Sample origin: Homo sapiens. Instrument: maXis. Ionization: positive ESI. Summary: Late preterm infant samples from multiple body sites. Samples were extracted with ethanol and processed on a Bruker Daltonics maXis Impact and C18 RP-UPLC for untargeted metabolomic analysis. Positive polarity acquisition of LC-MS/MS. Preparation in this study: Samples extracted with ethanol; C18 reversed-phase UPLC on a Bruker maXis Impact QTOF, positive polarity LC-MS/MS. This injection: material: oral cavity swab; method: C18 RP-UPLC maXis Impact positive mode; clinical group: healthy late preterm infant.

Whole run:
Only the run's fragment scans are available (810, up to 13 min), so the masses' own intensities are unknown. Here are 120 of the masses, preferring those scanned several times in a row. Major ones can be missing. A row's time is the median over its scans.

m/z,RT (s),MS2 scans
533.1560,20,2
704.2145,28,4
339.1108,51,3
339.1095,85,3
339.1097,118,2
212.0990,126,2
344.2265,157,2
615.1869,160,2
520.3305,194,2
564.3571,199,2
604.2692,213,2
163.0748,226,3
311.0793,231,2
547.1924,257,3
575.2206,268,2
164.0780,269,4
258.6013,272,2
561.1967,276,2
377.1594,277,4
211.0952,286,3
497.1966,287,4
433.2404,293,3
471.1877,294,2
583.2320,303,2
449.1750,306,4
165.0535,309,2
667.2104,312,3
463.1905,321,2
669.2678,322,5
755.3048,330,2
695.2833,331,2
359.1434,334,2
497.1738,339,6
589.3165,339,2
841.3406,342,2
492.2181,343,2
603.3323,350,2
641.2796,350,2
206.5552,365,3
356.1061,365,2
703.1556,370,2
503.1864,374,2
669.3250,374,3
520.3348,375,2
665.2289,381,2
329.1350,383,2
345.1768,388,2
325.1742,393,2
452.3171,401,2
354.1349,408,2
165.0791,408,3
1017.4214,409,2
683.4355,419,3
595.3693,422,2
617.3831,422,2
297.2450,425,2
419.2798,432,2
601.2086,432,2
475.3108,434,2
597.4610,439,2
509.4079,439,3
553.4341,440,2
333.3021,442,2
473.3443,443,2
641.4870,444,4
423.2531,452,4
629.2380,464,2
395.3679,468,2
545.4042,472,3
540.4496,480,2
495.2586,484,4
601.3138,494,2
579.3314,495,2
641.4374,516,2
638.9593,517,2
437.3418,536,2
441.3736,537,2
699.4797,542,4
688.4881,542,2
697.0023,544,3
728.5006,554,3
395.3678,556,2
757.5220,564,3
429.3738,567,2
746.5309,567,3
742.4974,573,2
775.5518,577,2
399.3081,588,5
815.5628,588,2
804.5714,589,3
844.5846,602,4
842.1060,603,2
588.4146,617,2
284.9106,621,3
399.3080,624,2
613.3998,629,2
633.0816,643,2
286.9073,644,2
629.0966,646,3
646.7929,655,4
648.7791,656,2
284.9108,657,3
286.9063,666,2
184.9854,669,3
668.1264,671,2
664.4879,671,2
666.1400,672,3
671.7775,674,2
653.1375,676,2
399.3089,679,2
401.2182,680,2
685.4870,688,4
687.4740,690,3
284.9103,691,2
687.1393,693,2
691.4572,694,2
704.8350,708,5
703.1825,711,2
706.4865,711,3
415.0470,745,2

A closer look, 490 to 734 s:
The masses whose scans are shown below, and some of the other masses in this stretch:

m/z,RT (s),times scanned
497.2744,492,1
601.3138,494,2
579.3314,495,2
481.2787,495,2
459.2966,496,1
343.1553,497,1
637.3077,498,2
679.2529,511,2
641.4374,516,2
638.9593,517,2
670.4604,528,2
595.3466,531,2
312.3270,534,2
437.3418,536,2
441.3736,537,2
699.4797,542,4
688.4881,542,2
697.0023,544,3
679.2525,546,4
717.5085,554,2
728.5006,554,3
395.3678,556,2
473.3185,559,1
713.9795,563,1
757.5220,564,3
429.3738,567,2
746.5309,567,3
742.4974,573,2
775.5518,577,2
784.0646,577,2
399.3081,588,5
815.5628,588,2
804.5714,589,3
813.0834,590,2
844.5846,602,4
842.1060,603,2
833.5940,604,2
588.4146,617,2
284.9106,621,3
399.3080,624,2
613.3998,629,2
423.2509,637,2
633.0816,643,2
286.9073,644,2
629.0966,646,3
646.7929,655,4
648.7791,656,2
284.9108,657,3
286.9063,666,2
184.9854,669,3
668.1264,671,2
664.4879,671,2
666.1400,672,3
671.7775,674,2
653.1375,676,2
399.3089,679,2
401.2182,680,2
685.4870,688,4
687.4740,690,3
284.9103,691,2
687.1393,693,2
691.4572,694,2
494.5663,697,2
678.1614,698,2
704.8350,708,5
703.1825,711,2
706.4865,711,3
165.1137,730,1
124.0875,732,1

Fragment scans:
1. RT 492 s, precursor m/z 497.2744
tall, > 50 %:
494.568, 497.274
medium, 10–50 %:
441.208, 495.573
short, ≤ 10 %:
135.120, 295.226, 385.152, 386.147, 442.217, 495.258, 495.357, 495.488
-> Tentative composition C24H41N4O5S+. A better scan would help confirm this. Some main peaks are unassigned, so the spectrum may be mixed.

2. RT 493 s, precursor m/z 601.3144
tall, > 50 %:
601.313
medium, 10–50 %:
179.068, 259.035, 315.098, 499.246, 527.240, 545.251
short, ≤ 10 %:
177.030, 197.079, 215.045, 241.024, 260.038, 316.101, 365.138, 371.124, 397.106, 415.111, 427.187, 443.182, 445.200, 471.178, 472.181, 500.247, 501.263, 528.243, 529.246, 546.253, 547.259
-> Ion C28H51NaO10P+, likely [M+Na]+ of C28H51O10P; structure open. A better scan would help confirm this. (p = 0.78).
Assigned peaks:
  601.313 C28H51NaO10P+ precursor
  545.251 C24H43NaO10P+
  527.240 C24H41NaO9P+
  471.178 C20H33NaO9P+
  443.182 C19H33NaO8P+
  427.187 C19H33NaO7P+
  371.124 C15H25NaO7P+
  179.068 C8H12NaO3+

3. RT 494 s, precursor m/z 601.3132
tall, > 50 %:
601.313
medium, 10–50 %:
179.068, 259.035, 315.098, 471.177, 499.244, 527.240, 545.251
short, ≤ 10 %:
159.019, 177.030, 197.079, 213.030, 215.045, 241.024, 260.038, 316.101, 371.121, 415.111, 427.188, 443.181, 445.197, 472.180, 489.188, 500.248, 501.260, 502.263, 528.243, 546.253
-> Ion C28H51NaO10P+, likely [M+Na]+ of C28H51O10P; structure open. A better scan would help confirm this. (p = 0.78).
Assigned peaks:
  601.313 C28H51NaO10P+ precursor
  545.251 C24H43NaO10P+
  527.240 C24H41NaO9P+
  471.177 C20H33NaO9P+
  443.181 C19H33NaO8P+
  427.188 C19H33NaO7P+
  179.068 C8H12NaO3+

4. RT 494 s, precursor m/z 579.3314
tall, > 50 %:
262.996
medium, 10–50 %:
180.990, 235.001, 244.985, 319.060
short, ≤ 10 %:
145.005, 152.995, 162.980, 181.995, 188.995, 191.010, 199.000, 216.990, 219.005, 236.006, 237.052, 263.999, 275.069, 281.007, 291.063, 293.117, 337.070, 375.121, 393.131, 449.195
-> Appears at about the same time as scan 2, and together they fit one molecule, C28H51O10P, as [M+Na]+ there and [M+H]+ here. The ion is then C28H52O10P+.
Possible structures for C28H51O10P [M+H]+ (probability):
  13% CCCCOC(=O)CC(C(=O)OCCCC)P(=O)(OCCCC)C(CC(=O)OCCCC)C(=O)OCCCC (in silico)
  87% not listed
Assigned peaks:
  449.195 C20H34O9P+
  393.131 C16H26O9P+
  244.985 C8H6O7P+
  216.990 C7H6O6P+
  199.000 C4H8O7P+
  180.990 C4H6O6P+
  162.980 C4H4O5P+
  152.995 C3H6O5P+

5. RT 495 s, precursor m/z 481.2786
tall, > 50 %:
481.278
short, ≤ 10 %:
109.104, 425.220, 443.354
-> The ion is C24H42NaO8+. This ion alone may not settle the call.

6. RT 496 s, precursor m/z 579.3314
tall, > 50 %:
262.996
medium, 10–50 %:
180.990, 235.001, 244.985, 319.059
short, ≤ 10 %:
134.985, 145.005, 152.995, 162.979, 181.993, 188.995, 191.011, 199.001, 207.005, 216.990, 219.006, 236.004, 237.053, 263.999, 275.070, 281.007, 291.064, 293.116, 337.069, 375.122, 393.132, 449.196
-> Comes out with scan 2, and together they fit one molecule, C28H51O10P, as [M+Na]+ there and [M+H]+ here. So this ion is probably C28H52O10P+.
Possible structures for C28H51O10P [M+H]+ (probability):
  13% CCCCOC(=O)CC(C(=O)OCCCC)P(=O)(OCCCC)C(CC(=O)OCCCC)C(=O)OCCCC (in silico)
  87% not listed
Assigned peaks:
  449.196 C20H34O9P+
  393.132 C16H26O9P+
  244.985 C8H6O7P+
  216.990 C7H6O6P+
  180.990 C4H6O6P+
  162.979 C4H4O5P+
  152.995 C3H6O5P+

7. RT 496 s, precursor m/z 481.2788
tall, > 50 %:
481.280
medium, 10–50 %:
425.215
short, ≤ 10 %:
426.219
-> Ion C24H42NaO8+, likely [M+Na]+ of C24H42O8; structure open. (p = 0.89). Class: Carboxylic acids and derivatives. This ion alone may not settle the call.
Assigned peaks:
  481.280 C24H42NaO8+ precursor
  425.215 C20H34NaO8+

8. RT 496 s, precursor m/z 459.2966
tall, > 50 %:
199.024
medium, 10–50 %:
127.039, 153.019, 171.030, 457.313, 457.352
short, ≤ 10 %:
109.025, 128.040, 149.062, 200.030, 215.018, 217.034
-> Appears at about the same time as scan 7, and the two masses fit one molecule, C24H42O8, as [M+Na]+ there and [M+H]+ here. So this ion is probably C24H43O8+.
Possible structures for C24H42O8 [M+H]+ (probability):
  30% tetrabutyl butane-1,2,3,4-tetracarboxylate, CCCCOC(=O)CC(C(=O)OCCCC)C(CC(=O)OCCCC)C(=O)OCCCC
  10% tetrakis(2-methylpropyl) butane-1,2,3,4-tetracarboxylate, CC(C)COC(=O)CC(C(=O)OCC(C)C)C(CC(=O)OCC(C)C)C(=O)OCC(C)C
  4% tetrabutan-2-yl butane-1,2,3,4-tetracarboxylate, CCC(C)OC(=O)CC(C(=O)OC(C)CC)C(CC(=O)OC(C)CC)C(=O)OC(C)CC
  3% tetratert-butyl butane-1,2,3,4-tetracarboxylate, CC(C)(C)OC(=O)CC(C(=O)OC(C)(C)C)C(CC(=O)OC(C)(C)C)C(=O)OC(C)(C)C
  53% not listed
Assigned peaks:
  217.034 C8H9O7+
  215.018 C8H7O7+
  199.024 C8H7O6+
  171.030 C7H7O5+
  153.019 C7H5O4+
  127.039 C6H7O3+

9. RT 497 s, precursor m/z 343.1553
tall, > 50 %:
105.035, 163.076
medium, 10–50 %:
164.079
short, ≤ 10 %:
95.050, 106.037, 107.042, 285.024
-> Tentatively Di(propylene glycol) dibenzoate, CC(COCC(C)OC(=O)c1ccccc1)OC(=O)c1ccccc1 (C20H22O5, [M+H]+). (p = 0.61). Class: Benzene and substituted derivatives.
Possible structures for C20H22O5 [M+H]+ (probability):
  61% Di(propylene glycol) dibenzoate, CC(COCC(C)OC(=O)c1ccccc1)OC(=O)c1ccccc1
  11% 2-(2-benzoyloxypropoxy)propyl benzoate, CC(COC(=O)c1ccccc1)OCC(C)OC(=O)c1ccccc1
  10% 3-(3-benzoyloxypropoxy)propyl benzoate, O=C(OCCCOCCCOC(=O)c1ccccc1)c1ccccc1
  9% 2-(1-benzoyloxypropan-2-yloxy)propyl benzoate, CC(COC(=O)c1ccccc1)OC(C)COC(=O)c1ccccc1
  9% not listed
Assigned peaks:
  163.076 C10H11O2+
  105.035 C7H5O+

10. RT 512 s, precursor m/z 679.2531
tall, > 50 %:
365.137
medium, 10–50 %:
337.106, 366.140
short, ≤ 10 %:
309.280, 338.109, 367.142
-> Ranked ion formulas (unconfirmed): C40H39O10+, score 0.13.

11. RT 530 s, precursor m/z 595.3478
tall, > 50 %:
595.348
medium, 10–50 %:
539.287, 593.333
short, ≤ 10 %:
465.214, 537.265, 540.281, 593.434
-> Ranked ion formulas (unconfirmed): C32H51O10+, score 0.28; C30H52NaO10+, score 0.09. Precursor loses C4H8 to 539.287.

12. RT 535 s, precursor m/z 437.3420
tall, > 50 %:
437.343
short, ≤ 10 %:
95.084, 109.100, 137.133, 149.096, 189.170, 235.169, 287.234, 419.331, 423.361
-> Tentative composition C30H45O2+. (p = 0.73).
Assigned peaks:
  437.343 C30H45O2+ precursor
  419.331 C30H43O+
  287.234 C20H31O+
  235.169 C15H23O2+
  149.096 C10H13O+
  137.133 C10H17+
  109.100 C8H13+
  95.084 C7H11+

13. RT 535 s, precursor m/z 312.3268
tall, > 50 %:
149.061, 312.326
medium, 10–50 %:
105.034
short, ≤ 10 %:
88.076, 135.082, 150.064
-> The ion is C20H42NO+. A better scan would help confirm this. Some main peaks are unassigned, so the spectrum may be mixed.

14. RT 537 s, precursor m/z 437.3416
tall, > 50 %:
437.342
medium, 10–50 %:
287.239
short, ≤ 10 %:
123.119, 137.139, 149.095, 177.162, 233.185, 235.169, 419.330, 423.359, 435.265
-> The ion is C30H45O2+. (p = 0.95). Class: Prenol lipids. A better scan would help confirm this.
Possible structures for C30H44O2 [M+H]+ (probability):
  12% CC1CCC2(C)CCC3(C)C(=CC(=O)C4C5(C)C=CC(=O)C(C)(C)C5CCC43C)C2C1C (in silico)
  6% CC1(C)CCC2(C)CCC3(C)C(=CC(=O)C4C5(C)C=CC(=O)C(C)(C)C5CCC43C)C2C1 (in silico)
  82% not listed
Assigned peaks:
  437.342 C30H45O2+ precursor
  419.330 C30H43O+
  287.239 C20H31O+
  235.169 C15H23O2+
  177.162 C13H21+
  149.095 C10H13O+

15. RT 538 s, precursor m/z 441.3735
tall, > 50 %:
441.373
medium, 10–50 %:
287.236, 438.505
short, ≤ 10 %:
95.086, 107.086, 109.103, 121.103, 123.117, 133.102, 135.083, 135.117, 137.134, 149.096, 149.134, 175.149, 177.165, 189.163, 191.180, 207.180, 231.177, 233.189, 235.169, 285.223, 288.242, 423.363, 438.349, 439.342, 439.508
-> The ion is C30H49O2+. (p = 1.00). Class: Prenol lipids.
Assigned peaks:
  441.373 C30H49O2+ precursor
  423.363 C30H47O+
  287.236 C20H31O+
  285.223 C20H29O+
  235.169 C15H23O2+
  233.189 C16H25O+
  231.177 C16H23O+
  191.180 C14H23+
  189.163 C14H21+
  177.165 C13H21+
  175.149 C13H19+
  149.134 C11H17+
  149.096 C10H13O+
  137.134 C10H17+
  135.117 C10H15+
  133.102 C10H13+
  123.117 C9H15+
  121.103 C9H13+
  109.103 C8H13+
  107.086 C8H11+
  95.086 C7H11+

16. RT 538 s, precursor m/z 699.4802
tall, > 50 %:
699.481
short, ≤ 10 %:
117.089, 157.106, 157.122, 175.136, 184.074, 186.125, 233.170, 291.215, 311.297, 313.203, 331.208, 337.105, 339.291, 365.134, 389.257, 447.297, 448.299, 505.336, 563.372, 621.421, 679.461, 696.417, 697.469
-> Tentative composition C38H69NO8P+. The selected precursor is its M+1 isotope peak. (p = 0.52)

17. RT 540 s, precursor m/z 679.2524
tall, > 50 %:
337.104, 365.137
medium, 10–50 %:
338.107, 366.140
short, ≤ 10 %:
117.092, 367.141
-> Ranked ion formulas (unconfirmed): C40H39O10+, score 0.16.

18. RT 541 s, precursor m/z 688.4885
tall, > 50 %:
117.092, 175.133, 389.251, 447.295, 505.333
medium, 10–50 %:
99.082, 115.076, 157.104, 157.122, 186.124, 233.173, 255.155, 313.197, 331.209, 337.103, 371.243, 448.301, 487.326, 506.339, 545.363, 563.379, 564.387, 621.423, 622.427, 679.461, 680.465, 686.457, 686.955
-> Low-mass fragments fit 99.082 C6H11O+.

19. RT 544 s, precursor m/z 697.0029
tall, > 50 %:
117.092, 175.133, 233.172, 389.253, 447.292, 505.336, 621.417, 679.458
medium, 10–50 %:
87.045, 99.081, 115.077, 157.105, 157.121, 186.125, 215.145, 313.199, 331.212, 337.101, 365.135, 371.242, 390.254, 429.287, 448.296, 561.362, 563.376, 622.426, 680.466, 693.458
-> Low-mass fragments fit 87.045 C4H7O2+.

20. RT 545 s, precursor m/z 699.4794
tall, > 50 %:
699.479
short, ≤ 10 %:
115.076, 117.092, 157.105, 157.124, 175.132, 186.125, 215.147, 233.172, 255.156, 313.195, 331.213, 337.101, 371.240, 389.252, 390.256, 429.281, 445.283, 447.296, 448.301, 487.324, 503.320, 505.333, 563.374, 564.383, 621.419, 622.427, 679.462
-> Tentative composition C38H69NO8P+. The selected precursor is its M+1 isotope peak. (p = 0.52)

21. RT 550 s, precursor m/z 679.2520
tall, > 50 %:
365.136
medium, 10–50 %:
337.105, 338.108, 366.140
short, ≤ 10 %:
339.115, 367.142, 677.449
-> Ranked ion formulas (unconfirmed): C40H39O10+, score 0.13.

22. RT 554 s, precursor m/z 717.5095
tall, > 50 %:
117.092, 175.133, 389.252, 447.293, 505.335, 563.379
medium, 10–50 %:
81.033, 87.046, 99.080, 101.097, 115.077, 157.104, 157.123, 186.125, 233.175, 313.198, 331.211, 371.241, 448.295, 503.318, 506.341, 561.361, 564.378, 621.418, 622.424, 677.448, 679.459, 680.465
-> Ranked ion formulas (unconfirmed): C46H69O6+, score 0.15. Low-mass fragments fit 87.046 C4H7O2+.

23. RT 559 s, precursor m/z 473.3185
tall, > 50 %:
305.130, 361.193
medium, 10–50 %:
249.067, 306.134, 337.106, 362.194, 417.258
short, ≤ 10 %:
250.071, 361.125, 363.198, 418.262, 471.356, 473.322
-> Ion C29H46O3P+, likely [M+H]+ of C29H45O3P; structure open. (p = 0.94). Class: Benzene and substituted derivatives.
Possible structures for C29H45O3P [M+H]+ (probability):
  25% CC(C)(C)c1ccc(OP(C)(=O)Oc2ccc(C(C)(C)C)cc2C(C)(C)C)c(C(C)(C)C)c1
  14% bis(2,4-ditert-butylphenyl) methyl phosphite, COP(Oc1ccc(C(C)(C)C)cc1C(C)(C)C)Oc1ccc(C(C)(C)C)cc1C(C)(C)C
  11% Cc1cc(C(C)(C)C)c(OP(O)Oc2ccc(C(C)(C)C)cc2C(C)(C)C)c(C(C)(C)C)c1
  50% not listed
Assigned peaks:
  473.322 C29H46O3P+ precursor
  417.258 C25H38O3P+
  361.193 C21H30O3P+
  305.130 C17H22O3P+
  249.067 C13H14O3P+

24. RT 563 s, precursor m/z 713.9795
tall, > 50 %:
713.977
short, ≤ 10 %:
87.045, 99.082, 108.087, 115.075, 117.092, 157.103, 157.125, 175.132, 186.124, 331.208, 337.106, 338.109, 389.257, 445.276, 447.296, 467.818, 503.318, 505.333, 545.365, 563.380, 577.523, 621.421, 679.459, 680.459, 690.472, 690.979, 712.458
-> Low-mass fragments fit 99.082 C6H11O+, 87.045 C4H7O2+.

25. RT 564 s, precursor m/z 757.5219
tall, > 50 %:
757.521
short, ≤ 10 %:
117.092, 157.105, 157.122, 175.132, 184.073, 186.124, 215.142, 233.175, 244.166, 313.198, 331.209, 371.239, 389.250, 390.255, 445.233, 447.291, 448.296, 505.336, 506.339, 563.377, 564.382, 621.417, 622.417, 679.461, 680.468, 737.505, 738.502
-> Tentative composition C42H75N2NaO6P+. This ion alone may not settle the call. (p = 0.82).
Assigned peaks:
  757.521 C42H75N2NaO6P+ precursor
  244.166 C14H23NNaO+
  186.124 C11H17NNa+
  175.132 C9H19O3+
  157.122 C9H17O2+
  117.092 C6H13O2+

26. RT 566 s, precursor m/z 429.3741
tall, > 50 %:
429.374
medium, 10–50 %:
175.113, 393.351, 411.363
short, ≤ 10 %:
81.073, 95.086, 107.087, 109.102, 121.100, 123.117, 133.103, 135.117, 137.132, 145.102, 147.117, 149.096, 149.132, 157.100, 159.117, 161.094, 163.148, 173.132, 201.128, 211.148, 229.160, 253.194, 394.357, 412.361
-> [M+H]+ of C29H48O2; a weak lead is CCC(CCC(C)C1CCC2C3C(=O)C=C4CC(O)CCC4(C)C3CCC12C)C(C)C or something close to it. (p = 0.50). Class: Steroids and steroid derivatives.
Possible structures for C29H48O2 [M+H]+ (probability):
  24% CCC(CCC(C)C1CCC2C3C(=O)C=C4CC(O)CCC4(C)C3CCC12C)C(C)C
  10% 6alpha-hydroxystigmast-4-en-3-one, CCC(CCC(C)C1CCC2C3CC(O)C4=CC(=O)CCC4(C)C3CCC12C)C(C)C
  5% CCC(CCC(C)C1CCC2C3C(C=O)=C4CC(O)CCC4(C)C3CCC12C)C(C)C
  61% not listed
Assigned peaks:
  429.374 C29H49O2+ precursor
  411.363 C29H47O+
  393.351 C29H45+
  229.160 C16H21O+
  211.148 C16H19+
  201.128 C14H17O+
  175.113 C12H15O+
  173.132 C13H17+
  163.148 C12H19+
  159.117 C12H15+
  157.100 C12H13+
  149.132 C11H17+
  149.096 C10H13O+
  147.117 C11H15+
  145.102 C11H13+
  137.132 C10H17+
  135.117 C10H15+
  133.103 C10H13+
  123.117 C9H15+
  121.100 C9H13+
  109.102 C8H13+
  107.087 C8H11+
  95.086 C7H11+

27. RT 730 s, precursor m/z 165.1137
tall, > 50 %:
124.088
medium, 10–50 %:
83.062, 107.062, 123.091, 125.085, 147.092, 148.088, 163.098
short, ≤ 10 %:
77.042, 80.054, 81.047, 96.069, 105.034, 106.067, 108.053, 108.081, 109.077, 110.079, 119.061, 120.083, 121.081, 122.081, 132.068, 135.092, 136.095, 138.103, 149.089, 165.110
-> Tentative composition C8H13N4+. (p = 0.81).
Assigned peaks:
  148.088 C8H10N3+
  124.088 C6H10N3+
  123.091 C7H11N2+
  109.077 C6H9N2+
  108.081 C7H10N+
  107.062 C6H7N2+
  106.067 C7H8N+
  83.062 C4H7N2+
  81.047 C4H5N2+

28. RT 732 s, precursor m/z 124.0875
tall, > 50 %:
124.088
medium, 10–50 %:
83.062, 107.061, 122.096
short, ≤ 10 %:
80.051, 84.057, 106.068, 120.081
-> The ion is C6H10N3+. (p = 1.00).
Assigned peaks:
  124.088 C6H10N3+ precursor
  107.061 C6H7N2+
  84.057 C3H6N3+
  83.062 C4H7N2+
  80.051 C5H6N+

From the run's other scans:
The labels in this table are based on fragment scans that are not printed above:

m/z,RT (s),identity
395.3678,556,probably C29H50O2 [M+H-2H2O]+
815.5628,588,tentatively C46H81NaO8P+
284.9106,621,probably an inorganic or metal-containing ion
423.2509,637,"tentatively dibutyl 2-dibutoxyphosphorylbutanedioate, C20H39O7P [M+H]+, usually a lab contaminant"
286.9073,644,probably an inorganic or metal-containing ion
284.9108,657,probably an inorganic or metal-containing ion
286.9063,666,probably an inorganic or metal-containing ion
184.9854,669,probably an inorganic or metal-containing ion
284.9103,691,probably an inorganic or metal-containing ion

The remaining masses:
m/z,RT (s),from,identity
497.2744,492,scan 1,tentatively C24H41N4O5S+ (the spectrum may be mixed)
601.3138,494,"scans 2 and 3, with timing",probably [M+Na]+ of the molecule that gives 579.3314 (C28H51O10P)
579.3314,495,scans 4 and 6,probably C28H51O10P [M+H]+
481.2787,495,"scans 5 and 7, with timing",probably [M+Na]+ of the molecule that gives 459.2966 (C24H42O8)
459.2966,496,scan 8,probably C24H42O8 [M+H]+
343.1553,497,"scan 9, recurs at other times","tentatively Di(propylene glycol) dibenzoate, C20H22O5 [M+H]+, usually a lab contaminant (perhaps background, or a peak's tail)"
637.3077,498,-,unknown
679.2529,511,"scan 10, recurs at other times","unknown (perhaps background, or a peak's tail)"
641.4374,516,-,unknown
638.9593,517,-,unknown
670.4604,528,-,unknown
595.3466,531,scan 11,unknown
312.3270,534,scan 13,probably C20H42NO+ (the spectrum may be mixed)
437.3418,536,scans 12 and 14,tentatively C30H45O2+
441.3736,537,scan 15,C30H49O2+
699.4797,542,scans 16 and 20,perhaps an isotope peak of C38H69NO8P+
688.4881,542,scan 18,unknown
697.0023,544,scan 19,unknown
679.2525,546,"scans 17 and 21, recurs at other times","unknown (perhaps background, or a peak's tail)"
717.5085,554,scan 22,unknown
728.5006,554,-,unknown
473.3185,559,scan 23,probably C29H45O3P [M+H]+
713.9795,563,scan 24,unknown
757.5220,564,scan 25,tentatively C42H75N2NaO6P+
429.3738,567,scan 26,"tentatively CCC(CCC(C)C1CCC2C3C(=O)C=C4CC(O)CCC4(C)C3CCC12C)C(C)C or an isomer, C29H48O2 [M+H]+"
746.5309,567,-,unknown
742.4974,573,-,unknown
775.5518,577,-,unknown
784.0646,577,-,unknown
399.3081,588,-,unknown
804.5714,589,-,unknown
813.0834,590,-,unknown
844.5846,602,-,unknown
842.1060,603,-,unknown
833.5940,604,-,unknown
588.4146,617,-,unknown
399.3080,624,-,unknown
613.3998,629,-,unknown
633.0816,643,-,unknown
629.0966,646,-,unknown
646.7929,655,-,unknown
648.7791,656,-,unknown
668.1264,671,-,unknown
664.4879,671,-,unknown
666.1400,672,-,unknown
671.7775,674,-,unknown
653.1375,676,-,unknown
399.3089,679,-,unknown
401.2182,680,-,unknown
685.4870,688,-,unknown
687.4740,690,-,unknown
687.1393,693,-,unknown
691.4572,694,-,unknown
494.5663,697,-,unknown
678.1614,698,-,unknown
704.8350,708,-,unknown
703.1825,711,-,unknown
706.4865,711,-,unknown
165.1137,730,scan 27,tentatively C8H13N4+
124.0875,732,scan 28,C6H10N3+

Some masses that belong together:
- At 495 s, 2 masses probably come from one molecule, C28H51O10P: 579.3314 [M+H]+ and 601.3138 [M+Na]+.
- At 496 s, 2 masses probably come from one molecule, C24H42O8: 459.2966 [M+H]+ and 481.2787 [M+Na]+.